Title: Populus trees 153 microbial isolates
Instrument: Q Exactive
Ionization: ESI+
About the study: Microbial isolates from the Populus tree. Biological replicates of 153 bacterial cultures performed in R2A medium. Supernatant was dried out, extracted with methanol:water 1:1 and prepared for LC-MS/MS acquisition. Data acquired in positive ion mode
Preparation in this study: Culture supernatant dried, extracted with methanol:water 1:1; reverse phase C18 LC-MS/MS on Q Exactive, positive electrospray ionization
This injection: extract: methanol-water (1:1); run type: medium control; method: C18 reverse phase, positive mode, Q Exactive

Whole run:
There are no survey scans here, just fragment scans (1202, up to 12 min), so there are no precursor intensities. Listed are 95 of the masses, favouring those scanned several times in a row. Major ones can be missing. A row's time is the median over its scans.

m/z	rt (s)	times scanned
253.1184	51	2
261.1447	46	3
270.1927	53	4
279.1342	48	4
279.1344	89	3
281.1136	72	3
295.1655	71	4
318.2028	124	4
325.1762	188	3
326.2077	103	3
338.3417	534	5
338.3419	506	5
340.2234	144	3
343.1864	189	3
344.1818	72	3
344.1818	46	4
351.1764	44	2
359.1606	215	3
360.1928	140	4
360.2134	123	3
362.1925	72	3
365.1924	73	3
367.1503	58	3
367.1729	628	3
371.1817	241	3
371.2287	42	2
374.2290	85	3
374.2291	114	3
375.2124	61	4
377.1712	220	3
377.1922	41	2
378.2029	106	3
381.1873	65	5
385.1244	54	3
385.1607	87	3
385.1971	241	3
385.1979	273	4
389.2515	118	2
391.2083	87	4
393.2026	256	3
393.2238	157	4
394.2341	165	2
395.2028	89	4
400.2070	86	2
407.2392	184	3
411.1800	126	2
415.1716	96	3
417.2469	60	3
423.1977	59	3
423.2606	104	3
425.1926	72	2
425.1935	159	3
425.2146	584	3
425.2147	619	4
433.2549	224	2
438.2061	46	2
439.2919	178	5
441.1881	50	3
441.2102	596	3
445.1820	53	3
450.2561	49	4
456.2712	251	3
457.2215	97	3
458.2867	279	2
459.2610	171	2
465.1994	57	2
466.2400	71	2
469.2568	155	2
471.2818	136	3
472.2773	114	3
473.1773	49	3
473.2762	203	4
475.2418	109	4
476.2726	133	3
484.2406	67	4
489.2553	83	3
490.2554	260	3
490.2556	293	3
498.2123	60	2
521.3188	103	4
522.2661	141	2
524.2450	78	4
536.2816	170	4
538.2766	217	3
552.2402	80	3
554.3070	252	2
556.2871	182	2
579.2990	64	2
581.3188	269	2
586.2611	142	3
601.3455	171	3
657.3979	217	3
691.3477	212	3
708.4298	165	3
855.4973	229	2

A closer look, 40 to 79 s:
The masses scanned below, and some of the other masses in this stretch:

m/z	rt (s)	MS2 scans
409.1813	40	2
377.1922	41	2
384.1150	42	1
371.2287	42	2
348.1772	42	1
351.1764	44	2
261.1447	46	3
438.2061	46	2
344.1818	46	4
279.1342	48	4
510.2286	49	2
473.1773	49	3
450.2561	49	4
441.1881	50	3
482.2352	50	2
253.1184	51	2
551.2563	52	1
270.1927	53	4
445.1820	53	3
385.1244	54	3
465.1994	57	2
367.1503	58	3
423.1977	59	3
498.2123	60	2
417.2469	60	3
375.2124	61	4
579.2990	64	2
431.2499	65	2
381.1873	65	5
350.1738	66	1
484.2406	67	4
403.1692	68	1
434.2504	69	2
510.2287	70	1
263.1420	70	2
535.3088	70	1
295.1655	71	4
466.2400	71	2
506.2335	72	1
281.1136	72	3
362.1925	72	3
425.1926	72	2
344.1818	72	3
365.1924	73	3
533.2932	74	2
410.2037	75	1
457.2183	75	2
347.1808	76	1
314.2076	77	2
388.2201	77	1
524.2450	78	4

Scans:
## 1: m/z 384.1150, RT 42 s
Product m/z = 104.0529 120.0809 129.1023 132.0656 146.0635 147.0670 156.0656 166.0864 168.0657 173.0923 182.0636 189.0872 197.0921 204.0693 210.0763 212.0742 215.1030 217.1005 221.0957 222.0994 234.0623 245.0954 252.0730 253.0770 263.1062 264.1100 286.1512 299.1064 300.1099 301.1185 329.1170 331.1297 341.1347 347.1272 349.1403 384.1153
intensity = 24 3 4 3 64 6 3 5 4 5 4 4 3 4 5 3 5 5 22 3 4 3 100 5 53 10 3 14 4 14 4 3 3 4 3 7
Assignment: Ion formula C14H18N5O8+; adduct and structure open. This scan alone may not settle the call. Much of the strong signal is not assigned to this ion.

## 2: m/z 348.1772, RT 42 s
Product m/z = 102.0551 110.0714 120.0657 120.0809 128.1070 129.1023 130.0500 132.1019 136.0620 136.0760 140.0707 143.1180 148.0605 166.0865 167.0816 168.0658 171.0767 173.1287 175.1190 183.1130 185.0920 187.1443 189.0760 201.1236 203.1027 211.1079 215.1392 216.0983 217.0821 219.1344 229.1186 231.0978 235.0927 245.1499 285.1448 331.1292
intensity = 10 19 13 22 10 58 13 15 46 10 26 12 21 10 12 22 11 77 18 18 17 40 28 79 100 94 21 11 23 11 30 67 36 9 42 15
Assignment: Tentative composition C14H26N3O7+. (p = 0.75).
Fragment ions: m/z 285.1448 C13H21N2O5+ (loss of CH5NO2) | m/z 245.1499 C11H21N2O4+ | m/z 235.0927 C8H15N2O6+ | m/z 231.0978 C9H15N2O5+ | m/z 229.1186 C10H17N2O4+ | m/z 219.1344 C9H19N2O4+ | m/z 217.0821 C8H13N2O5+ | m/z 216.0983 C8H14N3O4+ | m/z 215.1392 C10H19N2O3+ | m/z 211.1079 C10H15N2O3+ | m/z 203.1027 C8H15N2O4+ | m/z 201.1236 C9H17N2O3+ | m/z 189.0760 C8H13O5+ | m/z 187.1443 C9H19N2O2+ | m/z 185.0920 C8H13N2O3+ | m/z 183.1130 C9H15N2O2+ | m/z 173.1287 C8H17N2O2+ | m/z 171.0767 C7H11N2O3+ | m/z 168.0658 C8H10NO3+ | m/z 167.0816 C8H11N2O2+ | m/z 166.0865 C9H12NO2+ | m/z 148.0605 C5H10NO4+ | m/z 143.1180 C7H15N2O+ | m/z 140.0707 C7H10NO2+ | m/z 132.1019 C6H14NO2+ | m/z 130.0500 C5H8NO3+ | m/z 128.1070 C7H14NO+ | m/z 110.0714 C5H8N3+ | m/z 102.0551 C4H8NO2+

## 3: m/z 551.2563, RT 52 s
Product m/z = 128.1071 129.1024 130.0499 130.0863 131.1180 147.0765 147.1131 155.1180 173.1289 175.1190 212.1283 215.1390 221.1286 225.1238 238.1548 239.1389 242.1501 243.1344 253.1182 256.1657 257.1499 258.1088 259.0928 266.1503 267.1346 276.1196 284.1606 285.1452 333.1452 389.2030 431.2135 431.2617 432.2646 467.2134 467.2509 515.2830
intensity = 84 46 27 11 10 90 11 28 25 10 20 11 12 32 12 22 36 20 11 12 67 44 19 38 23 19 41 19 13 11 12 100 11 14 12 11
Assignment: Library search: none. Tentative formulas, best first: C22H39N4O12+ 0.46. Losses from the precursor: C6H10O5 to 389.2030. Small ions: 173.1289 C8H17N2O2+, 155.1180 C8H15N2O+, 147.1131 C6H15N2O2+, 147.0765 C5H11N2O3+, 131.1180 C6H15N2O+, 130.0863 C6H12NO2+, 130.0499 C5H8NO3+, 128.1071 C7H14NO+.

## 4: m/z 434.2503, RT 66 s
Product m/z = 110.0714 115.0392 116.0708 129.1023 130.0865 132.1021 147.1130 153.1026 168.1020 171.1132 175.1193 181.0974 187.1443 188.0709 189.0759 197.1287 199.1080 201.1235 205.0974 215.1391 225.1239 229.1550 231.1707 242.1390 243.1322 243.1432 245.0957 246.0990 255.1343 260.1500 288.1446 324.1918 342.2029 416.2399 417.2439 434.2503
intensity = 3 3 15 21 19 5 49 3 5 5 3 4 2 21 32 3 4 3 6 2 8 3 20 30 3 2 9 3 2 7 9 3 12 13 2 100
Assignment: Likely formula C19H35N3O8 ([M+H]+, ion C19H36N3O8+). (p = 0.87).
Fragment ions: m/z 434.2503 C19H36N3O8+ precursor | m/z 416.2399 C19H34N3O7+ (loss of H2O) | m/z 342.2029 C16H28N3O5+ (loss of C3H8O3) | m/z 324.1918 C16H26N3O4+ | m/z 288.1446 C13H22NO6+ | m/z 260.1500 C12H22NO5+ | m/z 255.1343 C12H19N2O4+ | m/z 242.1390 C12H20NO4+ | m/z 231.1707 C11H23N2O3+ | m/z 229.1550 C11H21N2O3+ | m/z 225.1239 C11H17N2O3+ | m/z 215.1391 C10H19N2O3+ | m/z 205.0974 C11H13N2O2+ | m/z 201.1235 C9H17N2O3+ | m/z 199.1080 C9H15N2O3+ | m/z 197.1287 C10H17N2O2+ | m/z 189.0759 C8H13O5+ | m/z 188.0709 C11H10NO2+ | m/z 187.1443 C9H19N2O2+ | m/z 181.0974 C9H13N2O2+ | m/z 171.1132 C8H15N2O2+ | m/z 168.1020 C9H14NO2+ | m/z 153.1026 C8H13N2O+ | m/z 147.1130 C6H15N2O2+ | m/z 132.1021 C6H14NO2+ | m/z 130.0865 C6H12NO2+ | m/z 116.0708 C5H10NO2+ | m/z 115.0392 C5H7O3+ | m/z 110.0714 C5H8N3+

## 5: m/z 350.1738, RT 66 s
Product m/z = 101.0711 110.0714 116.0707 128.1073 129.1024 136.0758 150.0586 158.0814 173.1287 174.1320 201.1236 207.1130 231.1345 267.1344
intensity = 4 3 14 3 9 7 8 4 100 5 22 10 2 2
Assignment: Likely formula C14H27N3O5S ([M+H]+, ion C14H28N3O5S+). (p = 0.86).
Fragment ions: m/z 207.1130 C11H15N2O2+ | m/z 201.1236 C9H17N2O3+ | m/z 173.1287 C8H17N2O2+ | m/z 158.0814 C7H12NO3+ | m/z 150.0586 C5H12NO2S+ | m/z 116.0707 C5H10NO2+ | m/z 101.0711 C4H9N2O+
Possible structures for C14H27N3O5S [M+H]+ (probability): 0.15 Thr-Val-Met, CSCCC(NC(=O)C(NC(=O)C(N)C(C)O)C(C)C)C(=O)O | 0.85 other

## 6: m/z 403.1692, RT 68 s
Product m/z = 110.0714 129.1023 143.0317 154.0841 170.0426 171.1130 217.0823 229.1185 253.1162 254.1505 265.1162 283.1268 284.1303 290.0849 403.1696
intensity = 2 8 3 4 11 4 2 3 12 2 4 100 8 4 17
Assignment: Likely formula C15H28N2O9 ([M+Na]+, ion C15H28N2NaO9+). (p = 0.71).
Fragment ions: m/z 403.1696 C15H28N2NaO9+ precursor | m/z 283.1268 C11H20N2NaO5+ | m/z 265.1162 C11H18N2NaO4+ | m/z 253.1162 C10H18N2NaO4+ | m/z 171.1130 C8H15N2O2+ | m/z 170.0426 C5H9NNaO4+

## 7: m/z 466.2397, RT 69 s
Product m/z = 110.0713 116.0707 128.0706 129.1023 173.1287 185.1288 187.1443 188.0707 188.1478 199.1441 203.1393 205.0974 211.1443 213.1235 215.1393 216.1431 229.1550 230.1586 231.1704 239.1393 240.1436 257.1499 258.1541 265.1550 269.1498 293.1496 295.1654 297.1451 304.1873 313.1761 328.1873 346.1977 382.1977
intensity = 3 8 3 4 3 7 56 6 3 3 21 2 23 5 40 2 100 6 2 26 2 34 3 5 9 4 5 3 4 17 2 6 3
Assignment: Tentative composition C19H36N3O10+. (p = 0.64).
Fragment ions: m/z 346.1977 C15H28N3O6+ | m/z 313.1761 C15H25N2O5+ | m/z 269.1498 C13H21N2O4+ | m/z 257.1499 C12H21N2O4+ | m/z 239.1393 C12H19N2O3+ | m/z 229.1550 C11H21N2O3+ | m/z 215.1393 C10H19N2O3+ | m/z 213.1235 C10H17N2O3+ | m/z 211.1443 C11H19N2O2+ | m/z 203.1393 C9H19N2O3+ | m/z 188.0707 C11H10NO2+ | m/z 187.1443 C9H19N2O2+ | m/z 185.1288 C9H17N2O2+ | m/z 116.0707 C5H10NO2+

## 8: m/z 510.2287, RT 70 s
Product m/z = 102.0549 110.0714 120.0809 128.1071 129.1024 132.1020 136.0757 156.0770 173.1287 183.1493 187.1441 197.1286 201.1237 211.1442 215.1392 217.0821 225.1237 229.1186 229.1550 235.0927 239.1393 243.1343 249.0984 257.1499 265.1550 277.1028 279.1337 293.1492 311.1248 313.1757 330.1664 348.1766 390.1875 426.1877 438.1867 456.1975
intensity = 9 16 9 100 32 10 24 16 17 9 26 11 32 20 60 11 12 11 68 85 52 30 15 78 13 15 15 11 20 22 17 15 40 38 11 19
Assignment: Tentative composition C20H36N3O12+. (p = 0.72).
Fragment ions: m/z 456.1975 C20H30N3O9+ (loss of 3 H2O) | m/z 438.1867 C20H28N3O8+ | m/z 426.1877 C19H28N3O8+ | m/z 390.1875 C16H28N3O8+ | m/z 348.1766 C14H26N3O7+ | m/z 330.1664 C14H24N3O6+ | m/z 313.1757 C15H25N2O5+ | m/z 279.1337 C14H19N2O4+ | m/z 277.1028 C10H17N2O7+ | m/z 265.1550 C14H21N2O3+ | m/z 257.1499 C12H21N2O4+ | m/z 243.1343 C11H19N2O4+ | m/z 239.1393 C12H19N2O3+ | m/z 235.0927 C8H15N2O6+ | m/z 229.1550 C11H21N2O3+ | m/z 229.1186 C10H17N2O4+ | m/z 225.1237 C11H17N2O3+ | m/z 217.0821 C8H13N2O5+ | m/z 215.1392 C10H19N2O3+ | m/z 211.1442 C11H19N2O2+ | m/z 201.1237 C9H17N2O3+ | m/z 197.1286 C10H17N2O2+ | m/z 187.1441 C9H19N2O2+ | m/z 183.1493 C10H19N2O+ | m/z 173.1287 C8H17N2O2+ | m/z 156.0770 C6H10N3O2+ | m/z 132.1020 C6H14NO2+ | m/z 128.1071 C7H14NO+ | m/z 110.0714 C5H8N3+ | m/z 102.0549 C4H8NO2+

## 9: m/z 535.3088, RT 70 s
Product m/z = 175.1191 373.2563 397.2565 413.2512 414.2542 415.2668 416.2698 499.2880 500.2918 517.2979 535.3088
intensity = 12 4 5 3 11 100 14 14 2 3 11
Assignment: Tentative composition C22H43N6O9+. This ion alone may not settle the call. (p = 0.57).
Fragment ions: m/z 535.3088 C22H43N6O9+ precursor | m/z 499.2880 C22H39N6O7+ (loss of 2 H2O) | m/z 397.2565 C18H33N6O4+ | m/z 175.1191 C6H15N4O2+

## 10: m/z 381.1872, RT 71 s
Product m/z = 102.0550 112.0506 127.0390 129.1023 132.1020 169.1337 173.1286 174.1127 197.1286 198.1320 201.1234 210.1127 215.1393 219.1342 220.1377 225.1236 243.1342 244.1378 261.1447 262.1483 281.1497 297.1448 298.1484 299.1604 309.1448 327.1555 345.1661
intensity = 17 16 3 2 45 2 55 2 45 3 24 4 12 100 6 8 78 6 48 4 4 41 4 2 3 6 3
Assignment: Comes out with scan 6, and the two masses fit one molecule, C15H28N2O9, as [M+Na]+ there and [M+H]+ here. That would make the ion C15H29N2O9+.
Fragment ions: m/z 327.1555 C15H23N2O6+ (loss of 3 H2O) | m/z 297.1448 C14H21N2O5+ | m/z 261.1447 C11H21N2O5+ | m/z 243.1342 C11H19N2O4+ | m/z 219.1342 C9H19N2O4+ | m/z 215.1393 C10H19N2O3+ | m/z 201.1234 C9H17N2O3+ | m/z 197.1286 C10H17N2O2+ | m/z 173.1286 C8H17N2O2+ | m/z 132.1020 C6H14NO2+ | m/z 102.0550 C4H8NO2+

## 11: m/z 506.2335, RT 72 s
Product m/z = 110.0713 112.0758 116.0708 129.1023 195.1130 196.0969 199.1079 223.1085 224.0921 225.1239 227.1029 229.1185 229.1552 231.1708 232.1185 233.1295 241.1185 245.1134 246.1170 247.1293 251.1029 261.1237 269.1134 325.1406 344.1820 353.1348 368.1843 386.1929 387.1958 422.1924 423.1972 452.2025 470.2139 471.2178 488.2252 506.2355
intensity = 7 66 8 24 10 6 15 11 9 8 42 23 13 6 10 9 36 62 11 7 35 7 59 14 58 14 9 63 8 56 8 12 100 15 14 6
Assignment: Likely formula C21H35N3O11 ([M+H]+, ion C21H36N3O11+). (p = 0.86).
Fragment ions: m/z 506.2355 C21H36N3O11+ precursor | m/z 488.2252 C21H34N3O10+ (loss of H2O) | m/z 470.2139 C21H32N3O9+ (loss of 2 H2O) | m/z 452.2025 C21H30N3O8+ (loss of 3 H2O) | m/z 422.1924 C20H28N3O7+ | m/z 386.1929 C17H28N3O7+ | m/z 344.1820 C15H26N3O6+ | m/z 325.1406 C15H21N2O6+ | m/z 269.1134 C12H17N2O5+ | m/z 261.1237 C14H17N2O3+ | m/z 251.1029 C12H15N2O4+ | m/z 247.1293 C10H19N2O5+ | m/z 245.1134 C10H17N2O5+ | m/z 241.1185 C11H17N2O4+ | m/z 233.1295 C13H17N2O2+ | m/z 232.1185 C10H18NO5+ | m/z 231.1708 C11H23N2O3+ | m/z 229.1552 C11H21N2O3+ | m/z 229.1185 C10H17N2O4+ | m/z 227.1029 C10H15N2O4+ | m/z 225.1239 C11H17N2O3+ | m/z 224.0921 C11H14NO4+ | m/z 223.1085 C11H15N2O3+ | m/z 199.1079 C9H15N2O3+ | m/z 196.0969 C10H14NO3+ | m/z 195.1130 C10H15N2O2+ | m/z 116.0708 C5H10NO2+ | m/z 112.0758 C6H10NO+ | m/z 110.0713 C5H8N3+

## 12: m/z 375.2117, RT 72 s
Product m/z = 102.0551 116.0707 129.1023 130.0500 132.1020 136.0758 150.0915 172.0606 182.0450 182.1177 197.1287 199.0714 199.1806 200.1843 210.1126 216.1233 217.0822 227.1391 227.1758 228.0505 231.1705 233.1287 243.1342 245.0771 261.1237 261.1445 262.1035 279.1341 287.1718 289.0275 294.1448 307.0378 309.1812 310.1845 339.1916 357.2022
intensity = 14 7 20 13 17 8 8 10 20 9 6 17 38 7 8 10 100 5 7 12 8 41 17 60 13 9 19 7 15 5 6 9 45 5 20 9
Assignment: Likely formula C17H30N2O7 ([M+H]+, ion C17H31N2O7+). This scan alone may not settle the call. (p = 0.71).
Fragment ions: m/z 357.2022 C17H29N2O6+ (loss of H2O) | m/z 339.1916 C17H27N2O5+ (loss of 2 H2O) | m/z 309.1812 C16H25N2O4+ | m/z 279.1341 C14H19N2O4+ | m/z 261.1445 C11H21N2O5+ | m/z 261.1237 C14H17N2O3+ | m/z 245.0771 C9H13N2O6+ | m/z 243.1342 C11H19N2O4+ | m/z 231.1705 C11H23N2O3+ | m/z 227.1758 C12H23N2O2+ | m/z 227.1391 C11H19N2O3+ | m/z 217.0822 C8H13N2O5+ | m/z 216.1233 C10H18NO4+ | m/z 210.1126 C11H16NO3+ | m/z 199.1806 C11H23N2O+ | m/z 199.0714 C8H11N2O4+ | m/z 197.1287 C10H17N2O2+ | m/z 182.1177 C10H16NO2+ | m/z 182.0450 C8H8NO4+ | m/z 172.0606 C7H10NO4+ | m/z 150.0915 C9H12NO+ | m/z 132.1020 C6H14NO2+ | m/z 130.0500 C5H8NO3+ | m/z 116.0707 C5H10NO2+ | m/z 102.0551 C4H8NO2+

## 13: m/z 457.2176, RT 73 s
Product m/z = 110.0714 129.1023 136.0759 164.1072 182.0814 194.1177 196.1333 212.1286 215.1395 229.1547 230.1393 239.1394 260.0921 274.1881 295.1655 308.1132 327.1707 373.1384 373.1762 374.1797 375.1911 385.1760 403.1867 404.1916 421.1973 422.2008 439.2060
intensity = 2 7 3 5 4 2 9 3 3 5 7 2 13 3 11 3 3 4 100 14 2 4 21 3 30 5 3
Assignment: Likely formula C21H32N2O9 ([M+H]+, ion C21H33N2O9+). (p = 0.87).
Fragment ions: m/z 421.1973 C21H29N2O7+ (loss of 2 H2O) | m/z 403.1867 C21H27N2O6+ (loss of 3 H2O) | m/z 373.1762 C20H25N2O5+ | m/z 295.1655 C15H23N2O4+ | m/z 230.1393 C11H20NO4+ | m/z 229.1547 C11H21N2O3+ | m/z 196.1333 C11H18NO2+ | m/z 182.0814 C9H12NO3+ | m/z 164.1072 C10H14NO+

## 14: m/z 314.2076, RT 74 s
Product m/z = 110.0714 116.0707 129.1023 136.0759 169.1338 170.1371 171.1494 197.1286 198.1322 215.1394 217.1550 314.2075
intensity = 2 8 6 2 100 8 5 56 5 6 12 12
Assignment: [M+H]+ of C15H27N3O4; probably Pro-Val-Val, CC(C)C(NC(=O)C(NC(=O)C1CCCN1)C(C)C)C(=O)O or a near isomer. (p = 0.78).
Fragment ions: m/z 314.2075 C15H28N3O4+ precursor | m/z 217.1550 C10H21N2O3+ (loss of C5H7NO) | m/z 215.1394 C10H19N2O3+ (loss of C5H9NO) | m/z 197.1286 C10H17N2O2+ | m/z 171.1494 C9H19N2O+ | m/z 169.1338 C9H17N2O+ | m/z 116.0707 C5H10NO2+

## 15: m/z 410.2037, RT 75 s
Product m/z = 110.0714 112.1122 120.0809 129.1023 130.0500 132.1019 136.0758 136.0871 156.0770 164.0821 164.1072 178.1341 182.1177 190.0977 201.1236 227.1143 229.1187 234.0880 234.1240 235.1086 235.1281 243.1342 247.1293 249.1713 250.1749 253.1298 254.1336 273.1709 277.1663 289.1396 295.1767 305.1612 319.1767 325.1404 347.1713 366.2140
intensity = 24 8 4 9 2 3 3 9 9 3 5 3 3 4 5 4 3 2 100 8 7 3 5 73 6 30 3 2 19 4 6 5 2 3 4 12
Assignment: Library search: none. Tentative formulas, best first: C18H28N5O6+ 0.29. Losses from the precursor: CO2 to 366.2140. Small ions: 156.0770 C6H10N3O2+, 112.1122 C7H14N+, 110.0714 C5H8N3+. Commonly read as 110.0714 (histidine immonium), though other structures fit.

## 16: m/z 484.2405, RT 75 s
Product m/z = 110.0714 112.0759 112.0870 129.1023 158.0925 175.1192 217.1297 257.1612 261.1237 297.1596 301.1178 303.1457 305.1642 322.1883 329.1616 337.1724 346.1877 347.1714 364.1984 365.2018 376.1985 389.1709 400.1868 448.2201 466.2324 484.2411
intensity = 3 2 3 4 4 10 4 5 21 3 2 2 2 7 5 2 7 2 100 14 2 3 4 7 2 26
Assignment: Tentative composition C21H34N5O8+. (p = 0.71).
Fragment ions: m/z 484.2411 C21H34N5O8+ precursor | m/z 448.2201 C21H30N5O6+ (loss of 2 H2O) | m/z 364.1984 C17H26N5O4+ | m/z 322.1883 C15H24N5O3+ | m/z 261.1237 C14H17N2O3+ | m/z 257.1612 C11H21N4O3+ | m/z 217.1297 C8H17N4O3+ | m/z 175.1192 C6H15N4O2+

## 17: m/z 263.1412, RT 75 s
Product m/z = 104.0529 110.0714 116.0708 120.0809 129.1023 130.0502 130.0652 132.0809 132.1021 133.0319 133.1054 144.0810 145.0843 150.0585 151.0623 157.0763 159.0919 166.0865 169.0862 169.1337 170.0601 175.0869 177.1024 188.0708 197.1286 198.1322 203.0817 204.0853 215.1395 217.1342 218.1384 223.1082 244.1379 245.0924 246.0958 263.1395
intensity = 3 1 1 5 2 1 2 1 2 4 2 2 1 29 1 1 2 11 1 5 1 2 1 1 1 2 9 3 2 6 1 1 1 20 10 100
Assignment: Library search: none. No formula scored well. Small ions: 169.1337 C9H17N2O+, 159.0919 C10H11N2+, 144.0810 C10H10N+, 132.1021 C6H14NO2+.

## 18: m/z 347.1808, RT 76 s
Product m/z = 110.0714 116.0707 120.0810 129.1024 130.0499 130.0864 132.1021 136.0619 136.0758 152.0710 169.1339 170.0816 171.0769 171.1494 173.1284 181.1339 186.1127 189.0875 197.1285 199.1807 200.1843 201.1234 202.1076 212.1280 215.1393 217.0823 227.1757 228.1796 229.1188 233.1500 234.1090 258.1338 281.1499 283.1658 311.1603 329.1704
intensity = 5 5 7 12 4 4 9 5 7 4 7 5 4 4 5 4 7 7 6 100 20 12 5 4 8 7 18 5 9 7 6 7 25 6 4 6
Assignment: Likely formula C15H26N2O7 ([M+H]+, ion C15H27N2O7+). (p = 0.84).
Fragment ions: m/z 329.1704 C15H25N2O6+ (loss of H2O) | m/z 311.1603 C15H23N2O5+ (loss of 2 H2O) | m/z 283.1658 C14H23N2O4+ (loss of CH2O2 + H2O) | m/z 281.1499 C14H21N2O4+ | m/z 258.1338 C12H20NO5+ (loss of C3H7NO2) | m/z 233.1500 C10H21N2O4+ | m/z 229.1188 C10H17N2O4+ | m/z 227.1757 C12H23N2O2+ | m/z 217.0823 C8H13N2O5+ | m/z 215.1393 C10H19N2O3+ | m/z 202.1076 C9H16NO4+ | m/z 201.1234 C9H17N2O3+ | m/z 199.1807 C11H23N2O+ | m/z 197.1285 C10H17N2O2+ | m/z 189.0875 C7H13N2O4+ | m/z 186.1127 C9H16NO3+ | m/z 173.1284 C8H17N2O2+ | m/z 171.1494 C9H19N2O+ | m/z 171.0769 C7H11N2O3+ | m/z 170.0816 C8H12NO3+ | m/z 169.1339 C9H17N2O+ | m/z 152.0710 C8H10NO2+ | m/z 132.1021 C6H14NO2+ | m/z 130.0499 C5H8NO3+ | m/z 116.0707 C5H10NO2+

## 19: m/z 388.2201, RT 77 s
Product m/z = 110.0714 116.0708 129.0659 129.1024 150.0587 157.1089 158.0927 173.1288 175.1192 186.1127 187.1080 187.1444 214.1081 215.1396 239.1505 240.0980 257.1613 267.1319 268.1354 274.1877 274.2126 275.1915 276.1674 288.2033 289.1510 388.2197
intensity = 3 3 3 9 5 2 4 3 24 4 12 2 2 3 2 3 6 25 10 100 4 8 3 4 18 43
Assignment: Likely formula C16H29N5O6 ([M+H]+, ion C16H30N5O6+). (p = 0.70).
Fragment ions: m/z 388.2197 C16H30N5O6+ precursor | m/z 289.1510 C11H21N4O5+ (loss of C5H9NO) | m/z 288.2033 C12H26N5O3+ | m/z 274.1877 C11H24N5O3+ | m/z 267.1319 C11H17N5O3+• | m/z 257.1613 C11H21N4O3+ | m/z 187.1080 C8H15N2O3+ | m/z 175.1192 C6H15N4O2+ | m/z 158.0927 C6H12N3O2+

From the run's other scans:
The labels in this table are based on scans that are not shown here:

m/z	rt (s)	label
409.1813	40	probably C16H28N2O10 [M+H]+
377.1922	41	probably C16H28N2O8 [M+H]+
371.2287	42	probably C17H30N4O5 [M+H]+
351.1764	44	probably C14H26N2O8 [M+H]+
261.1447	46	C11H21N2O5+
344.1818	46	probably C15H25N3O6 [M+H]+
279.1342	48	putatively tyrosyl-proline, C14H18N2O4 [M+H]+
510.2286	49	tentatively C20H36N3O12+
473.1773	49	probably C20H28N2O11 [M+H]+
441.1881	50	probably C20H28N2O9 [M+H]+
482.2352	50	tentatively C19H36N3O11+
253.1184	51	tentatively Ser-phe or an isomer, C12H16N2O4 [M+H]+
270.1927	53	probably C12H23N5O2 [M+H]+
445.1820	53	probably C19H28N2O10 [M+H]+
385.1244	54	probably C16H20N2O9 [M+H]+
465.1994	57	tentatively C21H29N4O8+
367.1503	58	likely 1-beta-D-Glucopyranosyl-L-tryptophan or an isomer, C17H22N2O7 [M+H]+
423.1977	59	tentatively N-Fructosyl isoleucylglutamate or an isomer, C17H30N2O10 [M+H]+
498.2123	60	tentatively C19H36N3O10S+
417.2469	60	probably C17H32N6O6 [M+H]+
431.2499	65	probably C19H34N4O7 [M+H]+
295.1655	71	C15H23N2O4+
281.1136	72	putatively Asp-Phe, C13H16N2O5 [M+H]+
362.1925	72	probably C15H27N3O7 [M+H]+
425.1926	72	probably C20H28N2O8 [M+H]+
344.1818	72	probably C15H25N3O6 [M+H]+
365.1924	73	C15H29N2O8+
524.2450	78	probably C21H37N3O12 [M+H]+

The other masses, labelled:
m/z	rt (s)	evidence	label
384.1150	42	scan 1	probably C14H18N5O8+ (the spectrum may be mixed)
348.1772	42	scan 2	tentatively C14H26N3O7+
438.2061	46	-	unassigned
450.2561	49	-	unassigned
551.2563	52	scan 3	unassigned
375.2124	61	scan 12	probably C17H30N2O7 [M+H]+
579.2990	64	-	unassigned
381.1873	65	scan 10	probably C15H28N2O9 [M+H]+
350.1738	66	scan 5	probably C14H27N3O5S [M+H]+
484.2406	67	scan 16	tentatively C21H34N5O8+
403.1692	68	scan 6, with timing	probably [M+Na]+ of the molecule that gives 381.1873 (C15H28N2O9)
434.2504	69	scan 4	probably C19H35N3O8 [M+H]+
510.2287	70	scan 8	tentatively C20H36N3O12+
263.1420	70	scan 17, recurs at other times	unassigned (perhaps background, or a peak's tail)
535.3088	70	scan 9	tentatively C22H43N6O9+
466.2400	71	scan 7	tentatively C19H36N3O10+
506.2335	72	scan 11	probably C21H35N3O11 [M+H]+
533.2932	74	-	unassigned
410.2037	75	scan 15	unassigned
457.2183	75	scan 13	probably C21H32N2O9 [M+H]+
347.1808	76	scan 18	probably C15H26N2O7 [M+H]+
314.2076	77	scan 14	likely Pro-Val-Val or an isomer, C15H27N3O4 [M+H]+
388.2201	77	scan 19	probably C16H29N5O6 [M+H]+

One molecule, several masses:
- At 65 s, 2 masses probably come from one molecule, C15H28N2O9: 381.1873 [M+H]+ and 403.1692 [M+Na]+.